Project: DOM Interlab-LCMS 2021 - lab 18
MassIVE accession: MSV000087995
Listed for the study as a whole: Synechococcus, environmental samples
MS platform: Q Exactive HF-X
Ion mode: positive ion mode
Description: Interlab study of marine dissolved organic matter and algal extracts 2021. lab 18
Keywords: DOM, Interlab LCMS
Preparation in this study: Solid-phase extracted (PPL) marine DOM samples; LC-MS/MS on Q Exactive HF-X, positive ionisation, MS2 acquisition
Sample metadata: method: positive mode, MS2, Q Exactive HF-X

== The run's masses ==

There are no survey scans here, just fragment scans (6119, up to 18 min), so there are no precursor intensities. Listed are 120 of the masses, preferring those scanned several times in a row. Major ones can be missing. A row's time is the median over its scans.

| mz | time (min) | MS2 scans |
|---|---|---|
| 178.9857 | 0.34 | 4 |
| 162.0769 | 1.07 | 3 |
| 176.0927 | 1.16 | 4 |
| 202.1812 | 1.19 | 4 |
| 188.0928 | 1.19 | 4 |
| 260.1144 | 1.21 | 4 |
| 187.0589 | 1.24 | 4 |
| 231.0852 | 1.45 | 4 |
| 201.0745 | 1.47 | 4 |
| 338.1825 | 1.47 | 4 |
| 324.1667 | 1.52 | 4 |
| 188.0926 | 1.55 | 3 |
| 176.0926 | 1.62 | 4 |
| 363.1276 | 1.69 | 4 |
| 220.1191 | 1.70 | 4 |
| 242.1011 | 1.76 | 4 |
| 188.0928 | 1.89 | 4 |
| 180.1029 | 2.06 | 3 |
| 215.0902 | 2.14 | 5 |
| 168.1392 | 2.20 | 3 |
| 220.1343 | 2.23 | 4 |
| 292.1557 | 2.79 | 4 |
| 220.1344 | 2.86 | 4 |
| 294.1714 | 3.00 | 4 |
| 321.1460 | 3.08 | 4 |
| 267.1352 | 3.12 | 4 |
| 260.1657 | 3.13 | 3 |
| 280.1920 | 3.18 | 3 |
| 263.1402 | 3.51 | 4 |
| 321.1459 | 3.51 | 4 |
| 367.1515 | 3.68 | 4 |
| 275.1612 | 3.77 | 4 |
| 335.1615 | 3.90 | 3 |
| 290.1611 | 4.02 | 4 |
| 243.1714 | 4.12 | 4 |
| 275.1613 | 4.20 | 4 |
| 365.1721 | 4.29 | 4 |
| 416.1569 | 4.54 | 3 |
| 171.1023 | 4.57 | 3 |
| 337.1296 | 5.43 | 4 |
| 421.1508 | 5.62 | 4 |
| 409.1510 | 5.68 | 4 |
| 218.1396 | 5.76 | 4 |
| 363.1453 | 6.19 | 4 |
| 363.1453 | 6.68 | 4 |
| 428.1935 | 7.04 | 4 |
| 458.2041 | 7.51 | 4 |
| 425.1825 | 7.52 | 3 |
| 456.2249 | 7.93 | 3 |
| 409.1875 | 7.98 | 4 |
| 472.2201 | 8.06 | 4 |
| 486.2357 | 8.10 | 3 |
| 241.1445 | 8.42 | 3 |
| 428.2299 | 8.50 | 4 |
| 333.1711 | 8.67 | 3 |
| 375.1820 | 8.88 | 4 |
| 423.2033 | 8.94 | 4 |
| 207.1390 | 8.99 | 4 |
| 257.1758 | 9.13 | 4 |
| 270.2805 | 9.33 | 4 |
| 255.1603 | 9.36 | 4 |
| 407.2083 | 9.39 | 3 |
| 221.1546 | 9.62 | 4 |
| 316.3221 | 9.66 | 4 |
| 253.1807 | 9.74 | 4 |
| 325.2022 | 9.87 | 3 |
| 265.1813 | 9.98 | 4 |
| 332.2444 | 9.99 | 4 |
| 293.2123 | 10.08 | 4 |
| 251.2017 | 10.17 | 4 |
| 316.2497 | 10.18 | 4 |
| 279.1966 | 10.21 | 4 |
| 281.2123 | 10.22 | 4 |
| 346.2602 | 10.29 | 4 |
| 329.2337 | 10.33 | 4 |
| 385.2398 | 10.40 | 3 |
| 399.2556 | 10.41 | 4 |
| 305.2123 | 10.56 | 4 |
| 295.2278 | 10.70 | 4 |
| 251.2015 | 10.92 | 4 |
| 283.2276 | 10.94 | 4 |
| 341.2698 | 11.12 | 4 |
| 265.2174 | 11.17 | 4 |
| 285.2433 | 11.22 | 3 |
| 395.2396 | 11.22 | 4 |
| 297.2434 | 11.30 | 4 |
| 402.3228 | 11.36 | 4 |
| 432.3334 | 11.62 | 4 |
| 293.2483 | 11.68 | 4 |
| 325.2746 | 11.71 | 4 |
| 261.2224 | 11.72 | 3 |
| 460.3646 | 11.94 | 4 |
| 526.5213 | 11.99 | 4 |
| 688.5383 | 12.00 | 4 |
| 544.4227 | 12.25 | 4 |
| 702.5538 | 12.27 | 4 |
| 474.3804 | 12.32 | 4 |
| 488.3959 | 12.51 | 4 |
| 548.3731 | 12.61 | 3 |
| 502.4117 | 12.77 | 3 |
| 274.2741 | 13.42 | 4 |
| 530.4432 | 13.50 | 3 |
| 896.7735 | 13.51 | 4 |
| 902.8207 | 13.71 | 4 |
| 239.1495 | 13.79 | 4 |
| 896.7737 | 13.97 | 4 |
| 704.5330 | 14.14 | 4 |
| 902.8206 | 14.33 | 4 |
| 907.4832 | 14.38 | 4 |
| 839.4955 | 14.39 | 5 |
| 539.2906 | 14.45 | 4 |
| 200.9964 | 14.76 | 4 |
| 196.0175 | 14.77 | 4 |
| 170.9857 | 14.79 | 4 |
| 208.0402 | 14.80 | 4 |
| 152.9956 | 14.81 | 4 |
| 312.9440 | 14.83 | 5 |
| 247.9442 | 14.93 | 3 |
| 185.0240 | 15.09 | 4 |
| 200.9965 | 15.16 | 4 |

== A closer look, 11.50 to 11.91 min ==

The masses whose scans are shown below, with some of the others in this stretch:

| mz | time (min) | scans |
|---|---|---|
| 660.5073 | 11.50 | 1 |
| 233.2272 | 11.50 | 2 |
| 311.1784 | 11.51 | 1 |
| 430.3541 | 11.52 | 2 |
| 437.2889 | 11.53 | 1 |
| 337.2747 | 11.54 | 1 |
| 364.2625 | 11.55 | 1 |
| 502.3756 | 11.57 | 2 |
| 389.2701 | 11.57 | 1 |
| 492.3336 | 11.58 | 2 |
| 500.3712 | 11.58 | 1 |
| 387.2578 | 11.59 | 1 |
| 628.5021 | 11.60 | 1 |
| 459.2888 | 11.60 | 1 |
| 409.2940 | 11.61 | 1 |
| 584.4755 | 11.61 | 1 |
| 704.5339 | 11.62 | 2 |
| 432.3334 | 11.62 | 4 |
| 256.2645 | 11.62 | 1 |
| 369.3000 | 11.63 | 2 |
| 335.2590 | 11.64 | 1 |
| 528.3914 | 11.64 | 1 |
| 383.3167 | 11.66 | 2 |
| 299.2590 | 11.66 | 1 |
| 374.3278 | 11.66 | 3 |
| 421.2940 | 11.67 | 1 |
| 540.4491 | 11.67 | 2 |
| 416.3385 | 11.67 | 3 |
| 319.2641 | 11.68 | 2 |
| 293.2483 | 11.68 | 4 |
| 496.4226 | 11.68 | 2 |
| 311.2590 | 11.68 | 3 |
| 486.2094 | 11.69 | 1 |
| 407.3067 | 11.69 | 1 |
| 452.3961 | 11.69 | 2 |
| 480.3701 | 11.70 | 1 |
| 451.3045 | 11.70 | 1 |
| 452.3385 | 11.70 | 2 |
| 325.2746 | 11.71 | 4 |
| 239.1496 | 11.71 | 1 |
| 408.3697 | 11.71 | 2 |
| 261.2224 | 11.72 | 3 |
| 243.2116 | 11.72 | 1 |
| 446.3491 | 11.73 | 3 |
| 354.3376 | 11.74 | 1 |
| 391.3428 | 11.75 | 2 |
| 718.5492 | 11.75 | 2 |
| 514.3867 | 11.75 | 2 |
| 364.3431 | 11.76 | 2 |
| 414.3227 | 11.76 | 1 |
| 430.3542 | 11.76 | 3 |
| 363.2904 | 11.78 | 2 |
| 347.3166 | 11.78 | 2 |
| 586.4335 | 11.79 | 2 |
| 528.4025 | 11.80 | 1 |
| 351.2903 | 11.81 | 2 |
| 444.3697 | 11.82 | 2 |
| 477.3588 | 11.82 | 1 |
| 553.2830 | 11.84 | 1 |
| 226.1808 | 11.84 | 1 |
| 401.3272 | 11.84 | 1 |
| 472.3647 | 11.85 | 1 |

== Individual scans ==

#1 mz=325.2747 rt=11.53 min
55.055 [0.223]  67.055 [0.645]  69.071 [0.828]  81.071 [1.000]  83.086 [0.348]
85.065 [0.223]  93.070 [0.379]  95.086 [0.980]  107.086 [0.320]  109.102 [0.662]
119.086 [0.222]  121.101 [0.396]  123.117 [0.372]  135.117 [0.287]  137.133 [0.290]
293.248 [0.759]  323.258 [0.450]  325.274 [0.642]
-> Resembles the [M+H]+ spectrum of FA 18:3 ethyl ester (m/z 307.2632); the precursor differs by +H2O. (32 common, 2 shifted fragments) Ion formula C20H37O3+. Suggests water added: a hydrated form, or a less dehydrated ion of the same compound. The scaffold is a hypothesis.
Peak formulas, by exact mass:
  325.274 C20H37O3+ precursor
  137.133 C10H17+
  135.117 C10H15+
  123.117 C9H15+
  121.101 C9H13+
  119.086 C9H11+
  109.102 C8H13+
  107.086 C8H11+
  95.086 C7H11+
  93.070 C7H9+
  85.065 C5H9O+
  83.086 C6H11+
  81.071 C6H9+
  69.071 C5H9+
  67.055 C5H7+
  55.055 C4H7+

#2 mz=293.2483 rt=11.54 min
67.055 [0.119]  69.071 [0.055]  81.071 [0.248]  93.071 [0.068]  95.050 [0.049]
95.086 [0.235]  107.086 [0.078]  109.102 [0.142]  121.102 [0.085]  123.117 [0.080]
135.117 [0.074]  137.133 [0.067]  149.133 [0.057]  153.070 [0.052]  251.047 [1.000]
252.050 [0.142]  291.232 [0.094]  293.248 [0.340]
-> Composition C19H33O2+; not identified further. Some main peaks are unassigned, so the spectrum may be mixed.

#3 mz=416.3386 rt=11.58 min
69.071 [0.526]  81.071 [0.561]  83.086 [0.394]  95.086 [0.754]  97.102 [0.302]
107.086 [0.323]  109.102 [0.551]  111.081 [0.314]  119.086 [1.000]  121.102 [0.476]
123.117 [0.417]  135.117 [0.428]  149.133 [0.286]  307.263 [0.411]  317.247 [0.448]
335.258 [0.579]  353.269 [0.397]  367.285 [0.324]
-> C23H46NO5+; most likely C23H42O5 as [M+NH4]+. No structure assigned.
Peak formulas, by exact mass:
  367.285 C22H39O4+
  353.269 C21H37O4+
  335.258 C21H35O3+
  317.247 C21H33O2+
  307.263 C20H35O2+
  149.133 C11H17+
  135.117 C10H15+
  123.117 C9H15+
  121.102 C9H13+
  119.086 C9H11+
  111.081 C7H11O+
  109.102 C8H13+
  107.086 C8H11+
  97.102 C7H13+
  95.086 C7H11+
  83.086 C6H11+
  81.071 C6H9+
  69.071 C5H9+

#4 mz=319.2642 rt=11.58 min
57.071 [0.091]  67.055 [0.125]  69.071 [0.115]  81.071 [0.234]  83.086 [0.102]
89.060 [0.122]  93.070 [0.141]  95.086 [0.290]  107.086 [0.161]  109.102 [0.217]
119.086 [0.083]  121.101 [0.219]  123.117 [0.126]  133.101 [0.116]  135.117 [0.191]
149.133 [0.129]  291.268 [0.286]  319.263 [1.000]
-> Composition C21H35O2+; not identified further.
Peak formulas, by exact mass:
  319.263 C21H35O2+ precursor
  291.268 C20H35O+ (loss of CO)
  149.133 C11H17+
  135.117 C10H15+
  133.101 C10H13+
  123.117 C9H15+
  121.101 C9H13+
  119.086 C9H11+
  109.102 C8H13+
  107.086 C8H11+
  95.086 C7H11+
  93.070 C7H9+
  83.086 C6H11+
  81.071 C6H9+
  69.071 C5H9+
  67.055 C5H7+
  57.071 C4H9+

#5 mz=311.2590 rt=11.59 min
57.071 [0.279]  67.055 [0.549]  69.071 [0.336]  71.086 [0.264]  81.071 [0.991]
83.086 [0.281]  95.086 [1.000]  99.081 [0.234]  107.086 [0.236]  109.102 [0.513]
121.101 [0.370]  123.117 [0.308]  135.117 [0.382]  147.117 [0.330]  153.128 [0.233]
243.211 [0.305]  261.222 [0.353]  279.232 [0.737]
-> Composition C19H35O3+; not identified further. Class: Fatty Acyls.
Peak formulas, by exact mass:
  279.232 C18H31O2+ (loss of CH4O)
  261.222 C18H29O+
  243.211 C18H27+
  153.128 C10H17O+
  147.117 C11H15+
  135.117 C10H15+
  123.117 C9H15+
  121.101 C9H13+
  109.102 C8H13+
  107.086 C8H11+
  99.081 C6H11O+
  95.086 C7H11+
  83.086 C6H11+
  81.071 C6H9+
  71.086 C5H11+
  69.071 C5H9+
  67.055 C5H7+
  57.071 C4H9+

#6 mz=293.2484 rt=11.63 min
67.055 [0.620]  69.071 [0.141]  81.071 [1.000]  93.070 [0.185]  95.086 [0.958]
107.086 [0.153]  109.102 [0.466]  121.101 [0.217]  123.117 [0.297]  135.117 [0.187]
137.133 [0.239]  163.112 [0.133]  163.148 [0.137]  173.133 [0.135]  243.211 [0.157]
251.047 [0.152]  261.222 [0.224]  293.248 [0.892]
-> Composition C19H33O2+; not identified further. Class: Fatty Acyls.
Peak formulas, by exact mass:
  293.248 C19H33O2+ precursor
  261.222 C18H29O+ (loss of CH4O)
  243.211 C18H27+
  163.148 C12H19+
  163.112 C11H15O+
  137.133 C10H17+
  135.117 C10H15+
  123.117 C9H15+
  121.101 C9H13+
  109.102 C8H13+
  107.086 C8H11+
  95.086 C7H11+
  93.070 C7H9+
  81.071 C6H9+
  69.071 C5H9+
  67.055 C5H7+

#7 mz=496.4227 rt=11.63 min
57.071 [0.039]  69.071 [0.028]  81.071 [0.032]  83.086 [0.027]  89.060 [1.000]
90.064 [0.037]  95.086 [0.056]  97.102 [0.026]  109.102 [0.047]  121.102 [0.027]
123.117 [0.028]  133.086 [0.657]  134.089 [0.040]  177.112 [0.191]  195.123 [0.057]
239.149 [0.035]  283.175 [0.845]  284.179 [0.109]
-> C26H58NO7+; most likely C26H54O7 as [M+NH4]+. No structure assigned.
Peak formulas, by exact mass:
  283.175 C12H27O7+
  195.123 C8H19O5+
  109.102 C8H13+
  95.086 C7H11+

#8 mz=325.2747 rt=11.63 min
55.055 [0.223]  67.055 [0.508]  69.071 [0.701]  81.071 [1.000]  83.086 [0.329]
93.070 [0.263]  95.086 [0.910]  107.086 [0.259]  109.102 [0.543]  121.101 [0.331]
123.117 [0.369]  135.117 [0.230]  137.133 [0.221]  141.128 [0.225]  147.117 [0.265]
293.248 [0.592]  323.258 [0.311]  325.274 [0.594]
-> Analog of FA 18:3 ethyl ester; mass difference +18.0106, +H2O. 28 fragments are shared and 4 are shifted. Ion formula C20H37O3+. Suggests water added: a hydrated form, or a less dehydrated ion of the same compound. The formula is firmer than the structure.
Peak formulas, by exact mass:
  325.274 C20H37O3+ precursor
  147.117 C11H15+
  141.128 C9H17O+
  137.133 C10H17+
  135.117 C10H15+
  123.117 C9H15+
  121.101 C9H13+
  109.102 C8H13+
  107.086 C8H11+
  95.086 C7H11+
  93.070 C7H9+
  83.086 C6H11+
  81.071 C6H9+
  69.071 C5H9+
  67.055 C5H7+
  55.055 C4H7+

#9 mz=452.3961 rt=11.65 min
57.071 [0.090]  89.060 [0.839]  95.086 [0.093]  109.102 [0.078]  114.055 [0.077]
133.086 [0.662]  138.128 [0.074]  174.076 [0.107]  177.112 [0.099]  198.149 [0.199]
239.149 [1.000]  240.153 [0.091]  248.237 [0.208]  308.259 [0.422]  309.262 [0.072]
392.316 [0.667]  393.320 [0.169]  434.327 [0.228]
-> Tentative composition C24H54NO6+.
Peak formulas, by exact mass:
  248.237 C17H30N+
  239.149 C10H23O6+
  198.149 C11H20NO2+
  109.102 C8H13+
  95.086 C7H11+
  57.071 C4H9+

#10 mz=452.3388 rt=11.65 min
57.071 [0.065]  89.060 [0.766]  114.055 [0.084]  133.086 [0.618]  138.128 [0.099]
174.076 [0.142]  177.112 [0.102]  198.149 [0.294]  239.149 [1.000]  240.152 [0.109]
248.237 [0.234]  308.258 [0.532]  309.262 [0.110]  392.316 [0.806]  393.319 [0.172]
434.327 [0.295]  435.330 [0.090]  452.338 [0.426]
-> Tentative composition C24H47NNaO5+. Another ion of the same compound would help confirm this.
Peak formulas, by exact mass:
  452.338 C24H47NNaO5+ precursor
  434.327 C24H45NNaO4+ (loss of H2O)
  248.237 C17H30N+
  198.149 C11H20NO2+
  174.076 C7H12NO4+
  138.128 C9H16N+
  114.055 C5H8NO2+
  57.071 C4H9+

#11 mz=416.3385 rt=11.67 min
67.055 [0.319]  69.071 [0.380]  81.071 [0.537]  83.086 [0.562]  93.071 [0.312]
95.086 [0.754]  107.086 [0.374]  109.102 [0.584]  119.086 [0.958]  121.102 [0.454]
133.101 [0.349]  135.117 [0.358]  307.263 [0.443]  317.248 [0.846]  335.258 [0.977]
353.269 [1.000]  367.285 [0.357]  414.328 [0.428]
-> C23H46NO5+; most likely C23H42O5 as [M+NH4]+. No structure assigned.
Peak formulas, by exact mass:
  367.285 C22H39O4+
  353.269 C21H37O4+
  335.258 C21H35O3+
  317.248 C21H33O2+
  307.263 C20H35O2+
  135.117 C10H15+
  133.101 C10H13+
  121.102 C9H13+
  119.086 C9H11+
  109.102 C8H13+
  107.086 C8H11+
  95.086 C7H11+
  93.071 C7H9+
  83.086 C6H11+
  81.071 C6H9+
  69.071 C5H9+
  67.055 C5H7+

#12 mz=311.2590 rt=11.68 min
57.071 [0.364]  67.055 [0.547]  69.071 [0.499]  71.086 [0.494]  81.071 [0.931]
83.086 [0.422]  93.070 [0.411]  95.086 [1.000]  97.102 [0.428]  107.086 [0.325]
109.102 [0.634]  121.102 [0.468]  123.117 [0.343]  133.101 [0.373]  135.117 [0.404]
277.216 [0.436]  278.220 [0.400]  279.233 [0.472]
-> Composition C19H35O3+; not identified further.
Peak formulas, by exact mass:
  279.233 C18H31O2+ (loss of CH4O)
  277.216 C18H29O2+
  135.117 C10H15+
  133.101 C10H13+
  123.117 C9H15+
  121.102 C9H13+
  109.102 C8H13+
  107.086 C8H11+
  97.102 C7H13+
  95.086 C7H11+
  93.070 C7H9+
  83.086 C6H11+
  81.071 C6H9+
  71.086 C5H11+
  69.071 C5H9+
  67.055 C5H7+
  57.071 C4H9+

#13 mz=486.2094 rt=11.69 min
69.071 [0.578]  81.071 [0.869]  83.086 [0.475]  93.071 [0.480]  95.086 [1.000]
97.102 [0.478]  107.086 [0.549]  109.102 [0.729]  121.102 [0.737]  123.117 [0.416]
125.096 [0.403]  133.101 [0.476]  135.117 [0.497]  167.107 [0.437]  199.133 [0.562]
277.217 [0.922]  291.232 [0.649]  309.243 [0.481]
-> Small ions: 135.117 C10H15+, 133.101 C10H13+, 123.117 C9H15+, 121.102 C9H13+, 109.102 C8H13+, 107.086 C8H11+, 97.102 C7H13+, 95.086 C7H11+, 93.071 C7H9+, 83.086 C6H11+, 81.071 C6H9+, 69.071 C5H9+. Formula candidates: C19H37NO11P+ 0.09. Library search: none.

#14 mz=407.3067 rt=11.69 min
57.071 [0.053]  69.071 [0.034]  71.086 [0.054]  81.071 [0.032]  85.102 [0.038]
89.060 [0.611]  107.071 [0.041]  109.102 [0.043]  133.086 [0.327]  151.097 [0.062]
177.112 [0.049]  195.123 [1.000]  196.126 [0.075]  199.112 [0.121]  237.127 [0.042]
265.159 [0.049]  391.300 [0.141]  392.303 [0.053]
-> Small ions: 89.060 C4H9O2+, 71.086 C5H11+, 57.071 C4H9+. Possible markers: 89.060 (polyethylene glycol unit). No confident formula. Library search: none.

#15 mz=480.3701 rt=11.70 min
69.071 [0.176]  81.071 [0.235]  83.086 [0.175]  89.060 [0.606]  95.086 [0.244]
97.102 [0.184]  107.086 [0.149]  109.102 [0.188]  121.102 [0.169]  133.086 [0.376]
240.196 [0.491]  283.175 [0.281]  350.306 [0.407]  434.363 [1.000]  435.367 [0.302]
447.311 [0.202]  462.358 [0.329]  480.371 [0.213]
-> Composition C28H50NO5+; not identified further.
Peak formulas, by exact mass:
  480.371 C28H50NO5+ precursor
  462.358 C28H48NO4+ (loss of H2O)
  434.363 C27H48NO3+ (loss of CH2O2)
  350.306 C22H40NO2+
  240.196 C14H26NO2+
  121.102 C9H13+
  109.102 C8H13+
  107.086 C8H11+
  97.102 C7H13+
  95.086 C7H11+
  83.086 C6H11+
  81.071 C6H9+
  69.071 C5H9+

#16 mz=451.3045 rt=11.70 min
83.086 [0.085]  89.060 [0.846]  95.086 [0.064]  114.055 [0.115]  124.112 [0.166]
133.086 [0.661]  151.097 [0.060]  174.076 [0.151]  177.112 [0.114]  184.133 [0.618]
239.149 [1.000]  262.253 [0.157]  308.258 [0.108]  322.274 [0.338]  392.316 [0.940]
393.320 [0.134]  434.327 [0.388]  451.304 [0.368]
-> Composition C24H44NaO6+; not identified further. Another ion of the same compound would help confirm this.

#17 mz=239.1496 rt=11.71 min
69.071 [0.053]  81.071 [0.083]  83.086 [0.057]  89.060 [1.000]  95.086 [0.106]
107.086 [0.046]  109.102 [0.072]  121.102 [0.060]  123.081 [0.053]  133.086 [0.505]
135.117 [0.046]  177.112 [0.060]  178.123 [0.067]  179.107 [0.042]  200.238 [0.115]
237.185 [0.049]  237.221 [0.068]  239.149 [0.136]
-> [M+H]+ of C10H22O6; a weak lead is pentaethylene glycol, OCCOCCOCCOCCOCCO or something close to it.
Structure candidates for C10H22O6 [M+H]+, most likely first:
  pentaethylene glycol, OCCOCCOCCOCCOCCO, p=49%
  other, p=51%
Peak formulas, by exact mass:
  239.149 C10H23O6+ precursor
  177.112 C8H17O4+ (loss of C2H6O2)
  133.086 C6H13O3+
  123.081 C8H11O+
  121.102 C9H13+
  109.102 C8H13+
  107.086 C8H11+
  95.086 C7H11+
  89.060 C4H9O2+
  83.086 C6H11+
  81.071 C6H9+
  69.071 C5H9+

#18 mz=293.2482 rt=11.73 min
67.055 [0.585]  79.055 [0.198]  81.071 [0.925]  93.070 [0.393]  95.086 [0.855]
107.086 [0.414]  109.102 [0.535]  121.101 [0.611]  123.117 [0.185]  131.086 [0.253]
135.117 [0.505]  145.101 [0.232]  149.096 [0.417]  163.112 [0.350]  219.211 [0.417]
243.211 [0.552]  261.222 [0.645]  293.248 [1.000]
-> Composition C19H33O2+; not identified further.
Peak formulas, by exact mass:
  293.248 C19H33O2+ precursor
  261.222 C18H29O+ (loss of CH4O)
  243.211 C18H27+
  219.211 C16H27+ (loss of C3H6O2)
  163.112 C11H15O+
  149.096 C10H13O+
  145.101 C11H13+
  135.117 C10H15+
  131.086 C10H11+
  123.117 C9H15+
  121.101 C9H13+
  109.102 C8H13+
  107.086 C8H11+
  95.086 C7H11+
  93.070 C7H9+
  81.071 C6H9+
  79.055 C6H7+
  67.055 C5H7+

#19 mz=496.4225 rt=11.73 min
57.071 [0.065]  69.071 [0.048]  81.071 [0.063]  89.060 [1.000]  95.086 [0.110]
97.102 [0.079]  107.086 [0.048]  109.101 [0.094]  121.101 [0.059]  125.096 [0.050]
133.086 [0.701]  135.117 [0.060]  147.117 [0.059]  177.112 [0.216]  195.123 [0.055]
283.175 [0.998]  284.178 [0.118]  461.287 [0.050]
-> Tentative composition C26H58NO7+.
Structure candidates for C26H54O7 [M+NH4]+, most likely first:
  3,6,9,12,15,18-Hexaoxadotriacontan-1-ol, CCCCCCCCCCCCCCOCCOCCOCCOCCOCCOCCO, p=41%
  other, p=59%
Peak formulas, by exact mass:
  283.175 C12H27O7+
  195.123 C8H19O5+
  147.117 C11H15+
  135.117 C10H15+
  125.096 C8H13O+
  121.101 C9H13+
  109.101 C8H13+
  107.086 C8H11+
  97.102 C7H13+
  95.086 C7H11+
  81.071 C6H9+
  69.071 C5H9+
  57.071 C4H9+

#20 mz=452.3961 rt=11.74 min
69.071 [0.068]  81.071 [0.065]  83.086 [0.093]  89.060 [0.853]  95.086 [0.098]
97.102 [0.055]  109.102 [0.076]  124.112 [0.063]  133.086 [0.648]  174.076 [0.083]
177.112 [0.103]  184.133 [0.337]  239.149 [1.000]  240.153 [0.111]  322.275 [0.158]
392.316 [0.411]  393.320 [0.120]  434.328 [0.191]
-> Tentative composition C24H54NO6+. A better scan would help confirm this.
Peak formulas, by exact mass:
  239.149 C10H23O6+
  184.133 C10H18NO2+
  109.102 C8H13+
  97.102 C7H13+
  95.086 C7H11+
  83.086 C6H11+
  81.071 C6H9+
  69.071 C5H9+

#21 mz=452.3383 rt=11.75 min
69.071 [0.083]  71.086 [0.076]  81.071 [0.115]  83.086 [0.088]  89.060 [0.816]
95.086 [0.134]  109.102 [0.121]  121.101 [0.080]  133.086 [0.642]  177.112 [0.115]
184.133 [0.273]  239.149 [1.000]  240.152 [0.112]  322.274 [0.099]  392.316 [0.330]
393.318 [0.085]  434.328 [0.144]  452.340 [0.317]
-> Tentative composition C24H47NNaO5+. Another ion of the same compound would help confirm this.
Peak formulas, by exact mass:
  452.340 C24H47NNaO5+ precursor
  184.133 C10H18NO2+
  121.101 C9H13+
  109.102 C8H13+
  95.086 C7H11+
  83.086 C6H11+
  81.071 C6H9+
  71.086 C5H11+
  69.071 C5H9+

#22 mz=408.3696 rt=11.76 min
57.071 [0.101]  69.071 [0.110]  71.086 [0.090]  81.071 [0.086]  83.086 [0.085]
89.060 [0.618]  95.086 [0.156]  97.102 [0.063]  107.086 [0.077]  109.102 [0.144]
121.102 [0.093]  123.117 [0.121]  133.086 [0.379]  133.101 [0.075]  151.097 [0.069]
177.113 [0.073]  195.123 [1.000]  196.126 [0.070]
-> Tentative composition C22H50NO5+. Another ion of the same compound would help confirm this.
Peak formulas, by exact mass:
  195.123 C8H19O5+
  151.097 C6H15O4+
  133.101 C10H13+
  123.117 C9H15+
  121.102 C9H13+
  109.102 C8H13+
  107.086 C8H11+
  97.102 C7H13+
  95.086 C7H11+
  83.086 C6H11+
  81.071 C6H9+
  71.086 C5H11+
  69.071 C5H9+
  57.071 C4H9+

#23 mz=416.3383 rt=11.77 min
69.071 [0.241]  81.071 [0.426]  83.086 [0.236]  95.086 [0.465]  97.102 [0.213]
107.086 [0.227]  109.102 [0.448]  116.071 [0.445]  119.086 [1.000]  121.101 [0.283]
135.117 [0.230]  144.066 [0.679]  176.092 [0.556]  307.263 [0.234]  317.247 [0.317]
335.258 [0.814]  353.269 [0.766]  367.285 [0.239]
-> Composition C23H46NO5+; not identified further.
Peak formulas, by exact mass:
  367.285 C22H39O4+
  353.269 C21H37O4+
  335.258 C21H35O3+
  317.247 C21H33O2+
  307.263 C20H35O2+
  176.092 C7H14NO4+
  135.117 C10H15+
  121.101 C9H13+
  119.086 C9H11+
  109.102 C8H13+
  107.086 C8H11+
  97.102 C7H13+
  95.086 C7H11+
  83.086 C6H11+
  81.071 C6H9+
  69.071 C5H9+

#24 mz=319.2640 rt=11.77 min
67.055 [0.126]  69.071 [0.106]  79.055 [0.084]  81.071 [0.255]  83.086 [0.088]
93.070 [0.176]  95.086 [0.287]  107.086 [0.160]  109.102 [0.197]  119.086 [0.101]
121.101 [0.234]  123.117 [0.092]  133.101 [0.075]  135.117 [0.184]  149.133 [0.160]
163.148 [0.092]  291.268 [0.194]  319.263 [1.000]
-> Composition C21H35O2+; not identified further.
Peak formulas, by exact mass:
  319.263 C21H35O2+ precursor
  291.268 C20H35O+ (loss of CO)
  163.148 C12H19+
  149.133 C11H17+
  135.117 C10H15+
  133.101 C10H13+
  123.117 C9H15+
  121.101 C9H13+
  119.086 C9H11+
  109.102 C8H13+
  107.086 C8H11+
  95.086 C7H11+
  93.070 C7H9+
  83.086 C6H11+
  81.071 C6H9+
  79.055 C6H7+
  69.071 C5H9+
  67.055 C5H7+

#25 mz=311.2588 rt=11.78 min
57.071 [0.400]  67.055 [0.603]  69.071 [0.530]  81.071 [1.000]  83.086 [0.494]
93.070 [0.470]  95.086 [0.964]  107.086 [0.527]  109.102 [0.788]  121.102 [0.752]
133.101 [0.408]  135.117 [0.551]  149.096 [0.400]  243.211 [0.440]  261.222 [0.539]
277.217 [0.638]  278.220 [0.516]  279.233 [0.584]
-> Composition C19H35O3+; not identified further.
Peak formulas, by exact mass:
  279.233 C18H31O2+ (loss of CH4O)
  277.217 C18H29O2+
  261.222 C18H29O+
  243.211 C18H27+
  149.096 C10H13O+
  135.117 C10H15+
  133.101 C10H13+
  121.102 C9H13+
  109.102 C8H13+
  107.086 C8H11+
  95.086 C7H11+
  93.070 C7H9+
  83.086 C6H11+
  81.071 C6H9+
  69.071 C5H9+
  67.055 C5H7+
  57.071 C4H9+

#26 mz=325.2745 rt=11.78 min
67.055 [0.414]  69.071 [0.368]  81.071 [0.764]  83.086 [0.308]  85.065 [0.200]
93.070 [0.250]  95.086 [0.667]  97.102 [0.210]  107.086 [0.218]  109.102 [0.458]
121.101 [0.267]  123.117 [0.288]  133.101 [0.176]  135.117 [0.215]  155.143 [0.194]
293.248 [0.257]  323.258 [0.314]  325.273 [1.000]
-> Level 3: related to the [M+H-H2O]+ ion of 8-hydroxy-8-(3-octyloxiran-2-yl)octanoic acid, CCCCCCCCC1OC1C(O)CCCCCCC(=O)O, with +C2H4 (+28.0313 Da). (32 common, 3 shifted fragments) That gives C20H37O3+. Reads as C2H4 more (chain two carbons longer, or two methyls). The scaffold is a hypothesis.
Peak formulas, by exact mass:
  325.273 C20H37O3+ precursor
  155.143 C10H19O+
  135.117 C10H15+
  133.101 C10H13+
  123.117 C9H15+
  121.101 C9H13+
  109.102 C8H13+
  107.086 C8H11+
  97.102 C7H13+
  95.086 C7H11+
  93.070 C7H9+
  85.065 C5H9O+
  83.086 C6H11+
  81.071 C6H9+
  69.071 C5H9+
  67.055 C5H7+

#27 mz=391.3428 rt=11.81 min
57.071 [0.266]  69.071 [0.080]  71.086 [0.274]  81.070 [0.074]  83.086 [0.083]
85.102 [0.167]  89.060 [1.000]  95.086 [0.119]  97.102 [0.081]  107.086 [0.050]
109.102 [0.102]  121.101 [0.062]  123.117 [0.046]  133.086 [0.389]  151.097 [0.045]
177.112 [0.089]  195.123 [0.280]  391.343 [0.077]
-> [M+H]+ of C22H46O5; a weak lead is 2-[2-[2-(2-tetradecoxyethoxy)ethoxy]ethoxy]ethanol, CCCCCCCCCCCCCCOCCOCCOCCOCCO or something close to it.
Peak formulas, by exact mass:
  391.343 C22H47O5+ precursor
  195.123 C8H19O5+
  151.097 C6H15O4+
  123.117 C9H15+
  121.101 C9H13+
  109.102 C8H13+
  107.086 C8H11+
  97.102 C7H13+
  95.086 C7H11+
  85.102 C6H13+
  83.086 C6H11+
  81.070 C6H9+
  71.086 C5H11+
  69.071 C5H9+
  57.071 C4H9+

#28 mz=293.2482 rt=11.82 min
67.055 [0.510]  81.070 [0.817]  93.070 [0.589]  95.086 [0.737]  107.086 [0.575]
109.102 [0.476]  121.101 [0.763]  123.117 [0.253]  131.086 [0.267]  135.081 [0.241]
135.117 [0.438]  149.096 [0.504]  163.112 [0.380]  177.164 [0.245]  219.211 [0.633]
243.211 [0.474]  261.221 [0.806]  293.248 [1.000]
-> Composition C19H33O2+; not identified further.
Peak formulas, by exact mass:
  293.248 C19H33O2+ precursor
  261.221 C18H29O+ (loss of CH4O)
  243.211 C18H27+
  219.211 C16H27+ (loss of C3H6O2)
  177.164 C13H21+
  163.112 C11H15O+
  149.096 C10H13O+
  135.117 C10H15+
  135.081 C9H11O+
  131.086 C10H11+
  123.117 C9H15+
  121.101 C9H13+
  109.102 C8H13+
  107.086 C8H11+
  95.086 C7H11+
  93.070 C7H9+
  81.070 C6H9+
  67.055 C5H7+

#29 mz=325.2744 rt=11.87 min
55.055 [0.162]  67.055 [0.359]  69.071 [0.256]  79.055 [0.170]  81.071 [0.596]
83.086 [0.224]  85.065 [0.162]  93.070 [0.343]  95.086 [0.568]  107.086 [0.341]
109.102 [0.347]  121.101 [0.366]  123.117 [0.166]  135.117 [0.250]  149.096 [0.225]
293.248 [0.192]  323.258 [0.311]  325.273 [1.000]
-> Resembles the [M+H]+ spectrum of FA 20:3 (m/z 307.2632); the precursor differs by +H2O. (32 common, 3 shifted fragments) That gives C20H37O3+. Reads as water added: a hydrated form, or a less dehydrated ion of the same compound. The scaffold is a hypothesis.
Peak formulas, by exact mass:
  325.273 C20H37O3+ precursor
  149.096 C10H13O+
  135.117 C10H15+
  123.117 C9H15+
  121.101 C9H13+
  109.102 C8H13+
  107.086 C8H11+
  95.086 C7H11+
  93.070 C7H9+
  85.065 C5H9O+
  83.086 C6H11+
  81.071 C6H9+
  79.055 C6H7+
  69.071 C5H9+
  67.055 C5H7+
  55.055 C4H7+

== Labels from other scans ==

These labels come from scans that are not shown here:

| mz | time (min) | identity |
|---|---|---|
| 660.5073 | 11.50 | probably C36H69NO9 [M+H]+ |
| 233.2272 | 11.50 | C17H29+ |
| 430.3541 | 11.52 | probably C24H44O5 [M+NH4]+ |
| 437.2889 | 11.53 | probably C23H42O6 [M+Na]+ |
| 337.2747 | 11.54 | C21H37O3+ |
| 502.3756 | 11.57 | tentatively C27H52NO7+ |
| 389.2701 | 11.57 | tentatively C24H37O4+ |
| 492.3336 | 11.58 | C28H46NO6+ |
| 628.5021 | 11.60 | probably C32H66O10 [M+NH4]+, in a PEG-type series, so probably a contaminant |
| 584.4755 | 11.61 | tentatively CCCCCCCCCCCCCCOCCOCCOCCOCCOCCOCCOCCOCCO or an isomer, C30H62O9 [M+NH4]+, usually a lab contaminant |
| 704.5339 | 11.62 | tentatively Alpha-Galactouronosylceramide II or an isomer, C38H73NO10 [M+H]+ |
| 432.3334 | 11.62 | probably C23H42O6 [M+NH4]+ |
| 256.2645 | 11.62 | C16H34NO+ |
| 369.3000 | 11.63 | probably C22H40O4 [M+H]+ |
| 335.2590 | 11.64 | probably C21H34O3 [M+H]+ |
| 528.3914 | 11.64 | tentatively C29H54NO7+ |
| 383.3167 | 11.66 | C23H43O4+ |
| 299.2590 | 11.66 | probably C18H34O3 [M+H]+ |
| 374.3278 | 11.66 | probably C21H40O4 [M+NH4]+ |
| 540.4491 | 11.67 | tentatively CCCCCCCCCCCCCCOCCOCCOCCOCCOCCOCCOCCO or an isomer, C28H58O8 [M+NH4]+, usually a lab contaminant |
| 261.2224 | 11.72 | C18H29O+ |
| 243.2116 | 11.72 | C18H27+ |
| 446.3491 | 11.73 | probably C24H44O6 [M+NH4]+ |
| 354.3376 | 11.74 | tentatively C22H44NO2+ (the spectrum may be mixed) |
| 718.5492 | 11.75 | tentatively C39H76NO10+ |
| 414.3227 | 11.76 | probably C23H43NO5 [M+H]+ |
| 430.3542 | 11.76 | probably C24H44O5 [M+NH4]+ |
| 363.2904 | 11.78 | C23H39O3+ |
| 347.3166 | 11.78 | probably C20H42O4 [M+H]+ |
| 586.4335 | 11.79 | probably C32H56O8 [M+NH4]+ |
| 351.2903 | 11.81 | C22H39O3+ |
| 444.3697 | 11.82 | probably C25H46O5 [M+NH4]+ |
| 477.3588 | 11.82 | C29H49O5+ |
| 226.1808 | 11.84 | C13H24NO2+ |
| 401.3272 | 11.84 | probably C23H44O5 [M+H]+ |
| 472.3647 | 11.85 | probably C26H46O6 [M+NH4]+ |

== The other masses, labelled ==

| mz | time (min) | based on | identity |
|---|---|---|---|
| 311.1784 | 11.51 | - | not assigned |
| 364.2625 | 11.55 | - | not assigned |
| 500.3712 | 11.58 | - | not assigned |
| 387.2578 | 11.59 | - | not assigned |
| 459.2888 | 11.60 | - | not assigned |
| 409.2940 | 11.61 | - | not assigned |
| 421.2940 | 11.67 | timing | probably [M+Na]+ of the molecule that gives 416.3385 (C23H42O5) |
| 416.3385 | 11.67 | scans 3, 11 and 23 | probably C23H42O5 [M+NH4]+ |
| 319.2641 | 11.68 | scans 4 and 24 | C21H35O2+ |
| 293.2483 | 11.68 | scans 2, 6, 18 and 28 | probably C19H33O2+ (the spectrum may be mixed) |
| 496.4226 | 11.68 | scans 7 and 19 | probably C26H54O7 [M+NH4]+, in a PEG-type series, so probably a contaminant |
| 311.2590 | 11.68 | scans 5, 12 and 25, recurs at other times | C19H35O3+ (perhaps background, or a peak's tail) |
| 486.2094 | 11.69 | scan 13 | not assigned |
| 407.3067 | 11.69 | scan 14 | not assigned |
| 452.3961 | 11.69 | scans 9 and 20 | tentatively C24H54NO6+, in a PEG-type series, so probably a contaminant |
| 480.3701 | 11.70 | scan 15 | C28H50NO5+ |
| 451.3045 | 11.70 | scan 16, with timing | probably [M+Na]+ of the molecule that gives 446.3491 (C24H44O6) |
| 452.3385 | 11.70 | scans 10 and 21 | tentatively C24H47NNaO5+ |
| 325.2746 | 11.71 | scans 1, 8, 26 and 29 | C20H37O3+ |
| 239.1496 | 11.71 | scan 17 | tentatively pentaethylene glycol or an isomer, C10H22O6 [M+H]+, usually a lab contaminant |
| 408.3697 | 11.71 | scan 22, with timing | probably [M+NH4]+ of the molecule that gives 391.3428 (C22H46O5), usually a lab contaminant |
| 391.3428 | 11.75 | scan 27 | tentatively 2-[2-[2-(2-tetradecoxyethoxy)ethoxy]ethoxy]ethanol or an isomer, C22H46O5 [M+H]+, usually a lab contaminant |
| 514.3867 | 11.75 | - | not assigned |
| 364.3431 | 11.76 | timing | probably [M+NH4]+ of the molecule that gives 347.3166 (C20H42O4) |
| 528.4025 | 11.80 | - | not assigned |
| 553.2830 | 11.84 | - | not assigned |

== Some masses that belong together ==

- At 11.67 min, 2 masses probably come from one molecule, C23H42O5: 416.3385 [M+NH4]+ and 421.2940 [M+Na]+.
- At 11.73 min, 2 masses probably come from one molecule, C24H44O6: 446.3491 [M+NH4]+ and 451.3045 [M+Na]+.
- At 11.75 min, 2 masses probably come from one molecule, tentatively 2-[2-[2-(2-tetradecoxyethoxy)ethoxy]ethoxy]ethanol or an isomer (C22H46O5), usually a lab contaminant: 391.3428 [M+H]+ and 408.3697 [M+NH4]+.
- At 11.78 min, 2 masses probably come from one molecule, C20H42O4: 347.3166 [M+H]+ and 364.3431 [M+NH4]+.